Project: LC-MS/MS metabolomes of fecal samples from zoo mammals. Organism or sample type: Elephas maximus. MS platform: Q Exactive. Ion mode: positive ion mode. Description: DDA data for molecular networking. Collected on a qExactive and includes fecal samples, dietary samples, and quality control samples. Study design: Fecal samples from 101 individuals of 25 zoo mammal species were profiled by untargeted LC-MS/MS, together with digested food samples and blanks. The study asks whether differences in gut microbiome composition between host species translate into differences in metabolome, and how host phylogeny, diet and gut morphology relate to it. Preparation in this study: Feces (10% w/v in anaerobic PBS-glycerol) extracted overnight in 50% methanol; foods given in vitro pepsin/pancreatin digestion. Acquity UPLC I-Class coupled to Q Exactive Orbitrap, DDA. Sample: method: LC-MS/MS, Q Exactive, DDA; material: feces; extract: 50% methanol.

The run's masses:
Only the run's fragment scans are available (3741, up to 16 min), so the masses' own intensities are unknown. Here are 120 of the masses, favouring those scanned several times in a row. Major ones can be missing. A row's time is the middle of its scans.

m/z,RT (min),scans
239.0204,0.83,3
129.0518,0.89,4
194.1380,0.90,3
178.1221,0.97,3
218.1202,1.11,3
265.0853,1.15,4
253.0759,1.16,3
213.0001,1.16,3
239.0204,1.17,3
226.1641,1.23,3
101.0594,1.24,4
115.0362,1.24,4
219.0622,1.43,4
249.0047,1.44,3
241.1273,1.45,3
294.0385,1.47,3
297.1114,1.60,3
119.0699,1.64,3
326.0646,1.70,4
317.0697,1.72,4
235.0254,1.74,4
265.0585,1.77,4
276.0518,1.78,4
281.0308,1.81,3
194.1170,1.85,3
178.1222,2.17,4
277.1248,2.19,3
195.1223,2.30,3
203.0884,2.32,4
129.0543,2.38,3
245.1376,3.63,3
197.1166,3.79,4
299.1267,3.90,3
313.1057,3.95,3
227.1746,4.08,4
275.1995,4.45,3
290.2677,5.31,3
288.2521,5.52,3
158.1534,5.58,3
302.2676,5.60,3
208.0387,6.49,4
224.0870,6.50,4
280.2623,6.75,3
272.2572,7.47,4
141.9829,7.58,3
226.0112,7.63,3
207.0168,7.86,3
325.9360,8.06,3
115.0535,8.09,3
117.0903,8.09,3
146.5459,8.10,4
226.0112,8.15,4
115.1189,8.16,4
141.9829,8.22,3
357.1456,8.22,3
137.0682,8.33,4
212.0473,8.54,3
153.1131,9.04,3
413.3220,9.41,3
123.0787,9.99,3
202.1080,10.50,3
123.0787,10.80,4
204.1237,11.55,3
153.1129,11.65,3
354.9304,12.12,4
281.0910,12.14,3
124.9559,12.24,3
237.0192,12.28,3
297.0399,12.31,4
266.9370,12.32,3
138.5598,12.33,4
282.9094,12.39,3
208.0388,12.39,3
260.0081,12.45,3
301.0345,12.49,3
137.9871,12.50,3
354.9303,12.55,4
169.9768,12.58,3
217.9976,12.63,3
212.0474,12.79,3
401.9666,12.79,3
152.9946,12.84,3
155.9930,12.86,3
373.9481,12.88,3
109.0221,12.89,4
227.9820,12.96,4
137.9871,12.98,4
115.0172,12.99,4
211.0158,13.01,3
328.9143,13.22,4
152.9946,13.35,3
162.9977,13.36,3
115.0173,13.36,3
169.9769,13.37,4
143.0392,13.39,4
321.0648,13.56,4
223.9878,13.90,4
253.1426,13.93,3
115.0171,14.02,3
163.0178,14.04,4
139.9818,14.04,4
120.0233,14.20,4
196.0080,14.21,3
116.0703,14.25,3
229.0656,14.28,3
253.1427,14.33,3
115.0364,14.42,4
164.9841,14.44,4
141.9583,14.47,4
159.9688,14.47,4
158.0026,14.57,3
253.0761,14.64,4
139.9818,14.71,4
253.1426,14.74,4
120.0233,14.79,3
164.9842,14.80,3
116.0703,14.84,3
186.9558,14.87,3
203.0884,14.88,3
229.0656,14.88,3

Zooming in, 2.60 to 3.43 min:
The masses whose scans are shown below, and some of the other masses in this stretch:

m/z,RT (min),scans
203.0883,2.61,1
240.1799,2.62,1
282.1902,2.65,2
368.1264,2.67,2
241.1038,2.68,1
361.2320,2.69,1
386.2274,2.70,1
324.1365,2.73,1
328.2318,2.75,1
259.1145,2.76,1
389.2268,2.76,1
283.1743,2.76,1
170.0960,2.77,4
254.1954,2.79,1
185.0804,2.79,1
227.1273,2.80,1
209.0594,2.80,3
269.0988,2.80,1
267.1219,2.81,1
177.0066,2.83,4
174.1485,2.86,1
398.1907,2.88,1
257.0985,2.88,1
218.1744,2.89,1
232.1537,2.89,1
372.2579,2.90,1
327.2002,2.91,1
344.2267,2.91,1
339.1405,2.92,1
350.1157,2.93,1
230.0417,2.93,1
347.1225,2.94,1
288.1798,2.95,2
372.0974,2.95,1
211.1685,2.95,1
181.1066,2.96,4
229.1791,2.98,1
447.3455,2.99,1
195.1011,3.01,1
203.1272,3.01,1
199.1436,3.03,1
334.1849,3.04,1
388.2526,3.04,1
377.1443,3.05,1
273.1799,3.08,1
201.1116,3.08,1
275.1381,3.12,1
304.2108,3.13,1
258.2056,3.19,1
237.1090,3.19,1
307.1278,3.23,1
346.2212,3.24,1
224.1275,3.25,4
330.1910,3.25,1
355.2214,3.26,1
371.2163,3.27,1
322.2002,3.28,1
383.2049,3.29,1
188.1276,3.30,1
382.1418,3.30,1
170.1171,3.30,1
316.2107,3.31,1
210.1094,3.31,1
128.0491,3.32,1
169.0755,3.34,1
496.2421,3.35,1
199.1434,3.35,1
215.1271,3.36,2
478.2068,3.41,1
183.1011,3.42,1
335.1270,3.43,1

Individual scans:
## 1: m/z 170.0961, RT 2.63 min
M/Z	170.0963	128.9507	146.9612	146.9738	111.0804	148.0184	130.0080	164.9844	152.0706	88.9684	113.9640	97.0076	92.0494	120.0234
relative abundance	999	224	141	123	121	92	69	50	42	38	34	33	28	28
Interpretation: Tentative composition C12H12N+.

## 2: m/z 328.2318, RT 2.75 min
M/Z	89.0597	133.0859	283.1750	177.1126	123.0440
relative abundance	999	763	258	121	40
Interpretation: [M+NH4]+ of C14H30O7; best candidate, uncertain: CCOCCOCCOCCOCCOCCOCCO. Estimated probability 0.62.
Fragment ions: 89.0597 C4H9O2+; 133.0859 C6H13O3+; 177.1126 C8H17O4+; 283.1750 C12H27O7+
Possible structures for C14H30O7 [M+NH4]+ (probability): CCOCCOCCOCCOCCOCCOCCO 62%; none of these 38%

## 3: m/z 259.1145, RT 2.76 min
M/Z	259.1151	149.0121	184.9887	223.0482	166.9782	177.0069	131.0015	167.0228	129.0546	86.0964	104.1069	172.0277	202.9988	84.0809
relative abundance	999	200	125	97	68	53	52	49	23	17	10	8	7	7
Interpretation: Tentative composition C10H20NaO6+. This ion alone may not settle the call.

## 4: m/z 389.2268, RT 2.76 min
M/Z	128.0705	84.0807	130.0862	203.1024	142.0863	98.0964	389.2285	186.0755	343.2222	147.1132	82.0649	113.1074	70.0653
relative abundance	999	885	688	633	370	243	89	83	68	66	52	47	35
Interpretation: Likely formula C18H32N2O7 ([M+H]+, ion C18H33N2O7+). Estimated probability 0.95.
Fragment ions: 82.0649 C5H8N+; 84.0807 C5H10N+; 98.0964 C6H12N+; 113.1074 C6H13N2+; 128.0705 C6H10NO2+; 130.0862 C6H12NO2+; 142.0863 C7H12NO2+; 147.1132 C6H15N2O2+; 186.0755 C8H12NO4+; 203.1024 C8H15N2O4+; 343.2222 C17H31N2O5+; 389.2285 C18H33N2O7+ precursor

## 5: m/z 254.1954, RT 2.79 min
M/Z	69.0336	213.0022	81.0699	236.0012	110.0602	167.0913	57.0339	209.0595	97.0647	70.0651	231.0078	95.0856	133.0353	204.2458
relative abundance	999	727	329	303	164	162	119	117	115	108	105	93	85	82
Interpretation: Fragments with one fitting formula: 167.0913 C6H15O5+, 95.0856 C7H11+, 81.0699 C6H9+, 70.0651 C4H8N+.

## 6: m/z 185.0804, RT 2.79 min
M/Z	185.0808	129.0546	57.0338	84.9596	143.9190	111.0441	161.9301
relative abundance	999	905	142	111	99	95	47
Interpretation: Likely formula C9H12O4 ([M+H]+, ion C9H13O4+). Estimated probability 0.86.
Fragment ions: 57.0338 C3H5O+; 111.0441 C6H7O2+; 129.0546 C6H9O3+; 185.0808 C9H13O4+ precursor
Possible structures for C9H12O4 [M+H]+ (probability): (2,5-dimethyl-4-oxofuran-3-yl) propanoate, CCC(=O)OC1=C(C)OC(C)C1=O 44%; Annularin H, CCC(=O)CC1OC(=O)C=C1OC 6%; CC1=C(OCC2CO2)C(=O)C(C)O1 (in silico) 3%; none of these 47%

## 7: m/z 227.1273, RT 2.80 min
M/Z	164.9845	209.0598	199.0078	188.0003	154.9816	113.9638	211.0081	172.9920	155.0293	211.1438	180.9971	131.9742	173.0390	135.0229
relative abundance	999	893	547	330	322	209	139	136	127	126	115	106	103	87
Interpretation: Tentative composition C12H19O4+. This scan alone may not settle the call. Some main peaks are unassigned, so the spectrum may be mixed.

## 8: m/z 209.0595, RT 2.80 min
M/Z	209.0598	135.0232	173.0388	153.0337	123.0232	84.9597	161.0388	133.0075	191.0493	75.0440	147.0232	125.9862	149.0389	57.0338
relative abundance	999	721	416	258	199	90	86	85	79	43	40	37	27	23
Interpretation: Mass differences fit H2O to 191.0493, 2 H2O to 173.0388. Fragments with one fitting formula: 75.0440 C3H7O2+. Ranked ion formulas (unconfirmed): C14H9O2+ 0.78.

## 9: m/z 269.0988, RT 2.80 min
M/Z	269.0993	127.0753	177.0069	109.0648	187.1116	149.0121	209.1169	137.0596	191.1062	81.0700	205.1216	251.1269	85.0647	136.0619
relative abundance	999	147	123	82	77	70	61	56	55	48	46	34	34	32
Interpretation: Tentative composition C11H18NaO6+. This ion alone may not settle the call.

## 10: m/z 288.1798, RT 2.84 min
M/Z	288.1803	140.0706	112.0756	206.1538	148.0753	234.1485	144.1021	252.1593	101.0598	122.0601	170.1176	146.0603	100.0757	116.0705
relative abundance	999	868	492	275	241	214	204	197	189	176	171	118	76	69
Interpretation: Likely formula C14H25NO5 ([M+H]+, ion C14H26NO5+). Estimated probability 0.85.
Fragment ions: 100.0757 C5H10NO+; 101.0598 C5H9O2+; 112.0756 C6H10NO+; 116.0705 C5H10NO2+; 122.0601 C7H8NO+; 140.0706 C7H10NO2+; 144.1021 C7H14NO2+; 146.0603 C9H8NO+; 148.0753 C9H10NO+; 170.1176 C9H16NO2+; 206.1538 C13H20NO+; 234.1485 C14H20NO2+; 252.1593 C14H22NO3+; 288.1803 C14H26NO5+ precursor

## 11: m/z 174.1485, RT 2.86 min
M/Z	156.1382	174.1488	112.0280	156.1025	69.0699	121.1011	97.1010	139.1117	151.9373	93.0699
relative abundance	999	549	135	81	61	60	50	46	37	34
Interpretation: [M+H]+ of C9H19NO2; best candidate, uncertain: 9-aminononanoic acid, NCCCCCCCCC(=O)O. Estimated probability 0.67.
Fragment ions: 69.0699 C5H9+; 97.1010 C7H13+; 121.1011 C9H13+; 139.1117 C9H15O+; 156.1382 C9H18NO+; 174.1488 C9H20NO2+ precursor
Possible structures for C9H19NO2 [M+H]+ (probability): 9-aminononanoic acid, NCCCCCCCCC(=O)O 67%; none of these 33%

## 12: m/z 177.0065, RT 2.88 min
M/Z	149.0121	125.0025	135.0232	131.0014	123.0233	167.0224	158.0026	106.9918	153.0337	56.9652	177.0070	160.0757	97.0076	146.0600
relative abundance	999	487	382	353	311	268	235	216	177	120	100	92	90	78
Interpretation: Likely calcium adduct ion: CaC5H8NO2Na+. Estimated probability 0.93.

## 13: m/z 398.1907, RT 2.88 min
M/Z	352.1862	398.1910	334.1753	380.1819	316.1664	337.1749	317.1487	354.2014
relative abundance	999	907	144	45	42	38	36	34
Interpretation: Tentative composition C18H28N3O7+. Estimated probability 0.64.
Fragment ions: 316.1664 C17H22N3O3+; 334.1753 C17H24N3O4+; 352.1862 C17H26N3O5+; 380.1819 C18H26N3O6+; 398.1910 C18H28N3O7+ precursor

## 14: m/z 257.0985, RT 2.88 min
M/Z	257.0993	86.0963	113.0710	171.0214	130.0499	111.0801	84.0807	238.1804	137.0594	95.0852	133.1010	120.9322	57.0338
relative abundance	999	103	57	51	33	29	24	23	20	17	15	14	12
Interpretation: Fragments with one fitting formula: 133.1010 C10H13+, 111.0801 C7H11O+, 95.0852 C7H11+, 57.0338 C3H5O+.

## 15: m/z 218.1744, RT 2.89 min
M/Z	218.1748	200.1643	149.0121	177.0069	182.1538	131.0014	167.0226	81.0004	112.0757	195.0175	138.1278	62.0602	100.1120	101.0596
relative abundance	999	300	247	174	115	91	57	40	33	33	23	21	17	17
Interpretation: [M+H]+ of C11H23NO3; best candidate, uncertain: 9-(2-hydroxyethylamino)nonanoic acid, O=C(O)CCCCCCCCNCCO.

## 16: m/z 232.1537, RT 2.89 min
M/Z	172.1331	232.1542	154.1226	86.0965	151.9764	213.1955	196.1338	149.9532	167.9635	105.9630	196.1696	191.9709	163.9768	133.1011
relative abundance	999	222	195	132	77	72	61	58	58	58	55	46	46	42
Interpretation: Composition C11H22NO4+; not identified further. This scan alone may not settle the call. Estimated probability 0.92.
Fragment ions: 86.0965 C5H12N+; 133.1011 C10H13+; 154.1226 C9H16NO+; 172.1331 C9H18NO2+; 196.1338 C11H18NO2+; 232.1542 C11H22NO4+ precursor

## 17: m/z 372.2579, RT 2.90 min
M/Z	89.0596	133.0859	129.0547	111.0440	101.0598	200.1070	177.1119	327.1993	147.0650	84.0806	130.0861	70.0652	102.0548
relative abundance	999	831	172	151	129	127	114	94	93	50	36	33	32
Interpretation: Likely formula C16H34O8 ([M+NH4]+, ion C16H38NO8+). Estimated probability 0.92. Class: Organooxygen compounds. This scan alone may not settle the call.
Fragment ions: 89.0596 C4H9O2+; 101.0598 C5H9O2+; 111.0440 C6H7O2+; 129.0547 C6H9O3+; 133.0859 C6H13O3+; 147.0650 C6H11O4+; 177.1119 C8H17O4+
Possible structures for C16H34O8 [M+NH4]+ (probability): CCOCCOCCOCCOCCOCCOCCOCCO 29%; none of these 71%

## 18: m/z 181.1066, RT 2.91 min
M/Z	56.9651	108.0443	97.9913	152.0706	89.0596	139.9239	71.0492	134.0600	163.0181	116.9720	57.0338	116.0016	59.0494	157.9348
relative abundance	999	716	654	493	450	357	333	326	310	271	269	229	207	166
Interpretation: Likely formula C7H16O5 ([M+H]+, ion C7H17O5+). Some main peaks are unassigned, so the spectrum may be mixed.

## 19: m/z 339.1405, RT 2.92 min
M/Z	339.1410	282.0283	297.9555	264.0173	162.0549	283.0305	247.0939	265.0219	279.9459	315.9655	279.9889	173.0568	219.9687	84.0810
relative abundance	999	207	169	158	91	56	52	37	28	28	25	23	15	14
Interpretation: Composition C15H24NaO7+; not identified further. This ion alone may not settle the call.

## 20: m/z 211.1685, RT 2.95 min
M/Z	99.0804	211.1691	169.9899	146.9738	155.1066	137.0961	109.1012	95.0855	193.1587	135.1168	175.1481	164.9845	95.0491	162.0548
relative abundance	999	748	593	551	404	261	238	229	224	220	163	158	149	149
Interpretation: Composition C13H23O2+; not identified further. Estimated probability 0.99.
Fragment ions: 95.0491 C6H7O+; 95.0855 C7H11+; 99.0804 C6H11O+; 109.1012 C8H13+; 135.1168 C10H15+; 137.0961 C9H13O+; 155.1066 C9H15O2+; 175.1481 C13H19+; 193.1587 C13H21O+; 211.1691 C13H23O2+ precursor

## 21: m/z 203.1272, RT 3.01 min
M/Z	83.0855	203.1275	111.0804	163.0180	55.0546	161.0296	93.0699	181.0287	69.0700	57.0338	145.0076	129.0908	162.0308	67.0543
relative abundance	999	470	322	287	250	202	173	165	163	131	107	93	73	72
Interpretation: Composition C10H19O4+; not identified further. Estimated probability 1.00.
Fragment ions: 55.0546 C4H7+; 57.0338 C3H5O+; 67.0543 C5H7+; 69.0700 C5H9+; 83.0855 C6H11+; 93.0699 C7H9+; 111.0804 C7H11O+; 129.0908 C7H13O2+; 203.1275 C10H19O4+ precursor
Possible structures (probability): O=C(CCCCCCO)OCC(O)CO as [M+H-H2O]+ (in silico) 11%; 2,3-dihydroxypropyl hept-4-enoate, CCC=CCCC(=O)OCC(O)CO as [M+H]+ 4%; none of these 85%

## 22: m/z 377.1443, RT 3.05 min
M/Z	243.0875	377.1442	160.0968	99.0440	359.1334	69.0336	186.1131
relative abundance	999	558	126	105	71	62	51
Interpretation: Riboflavin, C17H20N4O6, [M+H]+, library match (level 2). SMILES Cc1cc2nc3c(=O)[nH]c(=O)nc-3n(CC(O)C(O)C(O)CO)c2cc1C.
Fragment ions: 69.0336 C4H5O+; 99.0440 C5H7O2+; 243.0875 C12H11N4O2+ from *n1c2nc(=O)[nH]c(=O)c-2nc2cc(C)c(C)cc21; 377.1442 C17H21N4O6+ precursor

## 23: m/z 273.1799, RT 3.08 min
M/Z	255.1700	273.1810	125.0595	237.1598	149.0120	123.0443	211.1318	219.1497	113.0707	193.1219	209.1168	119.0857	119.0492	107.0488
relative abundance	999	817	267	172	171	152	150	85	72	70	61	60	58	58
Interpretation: Tentative composition C13H25N2O4+. Estimated probability 0.61.
Fragment ions: 107.0488 C7H7O+; 113.0707 C5H9N2O+; 119.0492 C8H7O+; 119.0857 C9H11+; 123.0443 C7H7O2+; 125.0595 C7H9O2+; 193.1219 C12H17O2+; 209.1168 C12H17O3+; 211.1318 C12H19O3+; 219.1497 C13H19N2O+; 237.1598 C13H21N2O2+; 255.1700 C13H23N2O3+; 273.1810 C13H25N2O4+ precursor

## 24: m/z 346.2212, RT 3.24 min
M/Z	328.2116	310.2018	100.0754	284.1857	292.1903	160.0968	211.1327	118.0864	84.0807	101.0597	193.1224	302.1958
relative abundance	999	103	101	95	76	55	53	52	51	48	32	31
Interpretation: Likely formula C17H31NO6 ([M+H]+, ion C17H32NO6+). Estimated probability 0.86.
Fragment ions: 84.0807 C5H10N+; 100.0754 C5H10NO+; 101.0597 C5H9O2+; 118.0864 C5H12NO2+; 160.0968 C7H14NO3+; 211.1327 C12H19O3+; 284.1857 C15H26NO4+; 292.1903 C17H26NO3+; 310.2018 C17H28NO4+; 328.2116 C17H30NO5+

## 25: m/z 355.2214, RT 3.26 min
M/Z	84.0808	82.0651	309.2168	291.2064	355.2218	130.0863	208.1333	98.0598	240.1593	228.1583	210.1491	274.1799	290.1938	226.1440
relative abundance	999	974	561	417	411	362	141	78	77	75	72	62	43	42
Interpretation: Tentative composition C18H31N2O5+. This ion alone may not settle the call. Estimated probability 0.85.
Fragment ions: 82.0651 C5H8N+; 84.0808 C5H10N+; 98.0598 C5H8NO+; 130.0863 C6H12NO2+; 208.1333 C12H18NO2+; 210.1491 C12H20NO2+; 226.1440 C12H20NO3+; 228.1583 C12H22NO3+; 240.1593 C13H22NO3+; 274.1799 C17H24NO2+; 291.2064 C17H27N2O2+; 309.2168 C17H29N2O3+; 355.2218 C18H31N2O5+ precursor

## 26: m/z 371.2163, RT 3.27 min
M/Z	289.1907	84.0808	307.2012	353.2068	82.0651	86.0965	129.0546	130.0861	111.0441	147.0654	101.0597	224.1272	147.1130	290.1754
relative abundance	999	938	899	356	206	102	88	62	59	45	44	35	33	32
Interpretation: Composition C18H31N2O6+; not identified further. Estimated probability 0.99.
Fragment ions: 82.0651 C5H8N+; 84.0808 C5H10N+; 86.0965 C5H12N+; 101.0597 C5H9O2+; 111.0441 C6H7O2+; 129.0546 C6H9O3+; 130.0861 C6H12NO2+; 147.0654 C6H11O4+; 289.1907 C17H25N2O2+; 307.2012 C17H27N2O3+; 353.2068 C18H29N2O5+

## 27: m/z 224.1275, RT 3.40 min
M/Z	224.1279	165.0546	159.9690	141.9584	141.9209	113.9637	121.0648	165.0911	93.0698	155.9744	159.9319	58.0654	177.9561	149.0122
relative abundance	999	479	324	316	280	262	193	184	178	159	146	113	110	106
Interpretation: Composition C12H18NO3+; not identified further. This scan alone may not settle the call.

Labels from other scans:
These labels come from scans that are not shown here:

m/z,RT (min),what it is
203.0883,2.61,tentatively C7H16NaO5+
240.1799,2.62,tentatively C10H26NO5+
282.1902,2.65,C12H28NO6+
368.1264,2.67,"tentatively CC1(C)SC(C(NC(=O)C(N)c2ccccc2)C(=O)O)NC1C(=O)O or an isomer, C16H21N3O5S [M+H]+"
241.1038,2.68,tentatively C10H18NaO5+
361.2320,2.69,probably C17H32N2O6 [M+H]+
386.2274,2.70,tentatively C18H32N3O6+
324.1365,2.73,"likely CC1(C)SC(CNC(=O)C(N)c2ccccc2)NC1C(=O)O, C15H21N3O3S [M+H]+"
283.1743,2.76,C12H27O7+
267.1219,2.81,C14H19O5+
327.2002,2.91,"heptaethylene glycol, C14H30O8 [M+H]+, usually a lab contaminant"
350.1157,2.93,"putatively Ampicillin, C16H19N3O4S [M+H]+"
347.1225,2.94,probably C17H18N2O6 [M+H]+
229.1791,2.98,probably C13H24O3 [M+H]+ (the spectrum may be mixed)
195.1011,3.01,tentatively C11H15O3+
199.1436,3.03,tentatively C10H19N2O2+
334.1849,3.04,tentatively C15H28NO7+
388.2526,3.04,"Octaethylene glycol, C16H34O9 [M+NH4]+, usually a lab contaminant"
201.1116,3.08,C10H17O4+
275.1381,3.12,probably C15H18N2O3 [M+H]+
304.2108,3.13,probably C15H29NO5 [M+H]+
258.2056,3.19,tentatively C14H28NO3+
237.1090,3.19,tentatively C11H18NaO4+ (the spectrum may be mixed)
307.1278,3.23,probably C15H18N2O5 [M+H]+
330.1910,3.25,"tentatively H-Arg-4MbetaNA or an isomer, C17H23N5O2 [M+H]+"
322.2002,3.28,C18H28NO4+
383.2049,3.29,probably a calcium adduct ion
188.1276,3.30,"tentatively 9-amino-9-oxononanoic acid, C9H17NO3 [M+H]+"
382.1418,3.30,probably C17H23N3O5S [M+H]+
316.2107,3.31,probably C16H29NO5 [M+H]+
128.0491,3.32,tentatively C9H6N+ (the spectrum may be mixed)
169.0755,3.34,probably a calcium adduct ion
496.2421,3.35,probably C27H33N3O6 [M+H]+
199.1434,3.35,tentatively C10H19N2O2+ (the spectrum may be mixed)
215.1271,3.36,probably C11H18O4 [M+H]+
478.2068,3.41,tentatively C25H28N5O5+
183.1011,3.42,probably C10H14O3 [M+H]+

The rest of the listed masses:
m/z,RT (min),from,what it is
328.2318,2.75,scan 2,"tentatively CCOCCOCCOCCOCCOCCOCCO, C14H30O7 [M+NH4]+, usually a lab contaminant"
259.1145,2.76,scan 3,tentatively C10H20NaO6+
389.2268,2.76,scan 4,probably C18H32N2O7 [M+H]+
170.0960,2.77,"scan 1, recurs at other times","tentatively C12H12N+ (perhaps background, or a peak's tail)"
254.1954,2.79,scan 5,unlabelled
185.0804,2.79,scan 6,probably C9H12O4 [M+H]+
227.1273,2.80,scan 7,tentatively C12H19O4+ (the spectrum may be mixed)
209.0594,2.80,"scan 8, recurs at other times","unlabelled (perhaps background, or a peak's tail)"
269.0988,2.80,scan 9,tentatively C11H18NaO6+
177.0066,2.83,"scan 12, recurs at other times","probably a calcium adduct ion (perhaps background, or a peak's tail)"
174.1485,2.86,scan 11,"tentatively 9-aminononanoic acid, C9H19NO2 [M+H]+"
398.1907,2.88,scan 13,tentatively C18H28N3O7+
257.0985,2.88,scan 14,unlabelled
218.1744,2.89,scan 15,"tentatively 9-(2-hydroxyethylamino)nonanoic acid, C11H23NO3 [M+H]+"
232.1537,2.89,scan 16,probably C11H22NO4+
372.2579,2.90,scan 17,probably C16H34O8 [M+NH4]+
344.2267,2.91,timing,"probably [M+NH4]+ of the molecule that gives 327.2002 (heptaethylene glycol), usually a lab contaminant"
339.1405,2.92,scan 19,probably C15H24NaO7+
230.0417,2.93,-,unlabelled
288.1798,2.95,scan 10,probably C14H25NO5 [M+H]+
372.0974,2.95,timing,probably [M+Na]+ of the molecule that gives 350.1157 (putatively Ampicillin)
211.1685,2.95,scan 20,C13H23O2+
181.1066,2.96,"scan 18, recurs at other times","probably C7H16O5 [M+H]+ (the spectrum may be mixed) (perhaps background, or a peak's tail)"
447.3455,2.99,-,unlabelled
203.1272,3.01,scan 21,C10H19O4+
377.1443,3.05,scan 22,"putatively Riboflavin, C17H20N4O6 [M+H]+"
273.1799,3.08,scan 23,tentatively C13H25N2O4+
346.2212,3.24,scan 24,probably C17H31NO6 [M+H]+
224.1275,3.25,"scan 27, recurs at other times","probably C12H18NO3+ (perhaps background, or a peak's tail)"
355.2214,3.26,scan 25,tentatively C18H31N2O5+
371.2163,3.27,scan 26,C18H31N2O6+
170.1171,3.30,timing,probably [M+H-H2O]+ of the molecule that gives 188.1276 (tentatively 9-amino-9-oxononanoic acid)
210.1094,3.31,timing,probably [M+Na]+ of the molecule that gives 188.1276 (tentatively 9-amino-9-oxononanoic acid)
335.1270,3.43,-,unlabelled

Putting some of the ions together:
- At 2.91 min, 2 masses probably come from one molecule, heptaethylene glycol (C14H30O8), usually a lab contaminant: 327.2002 [M+H]+ and 344.2267 [M+NH4]+.
- At 2.93 min, 2 masses probably come from one molecule, putatively Ampicillin (C16H19N3O4S): 350.1157 [M+H]+ and 372.0974 [M+Na]+.
- At 3.30 min, 3 masses probably come from one molecule, tentatively 9-amino-9-oxononanoic acid (C9H17NO3): 188.1276 [M+H]+, 210.1094 [M+Na]+ and 170.1171 [M+H-H2O]+.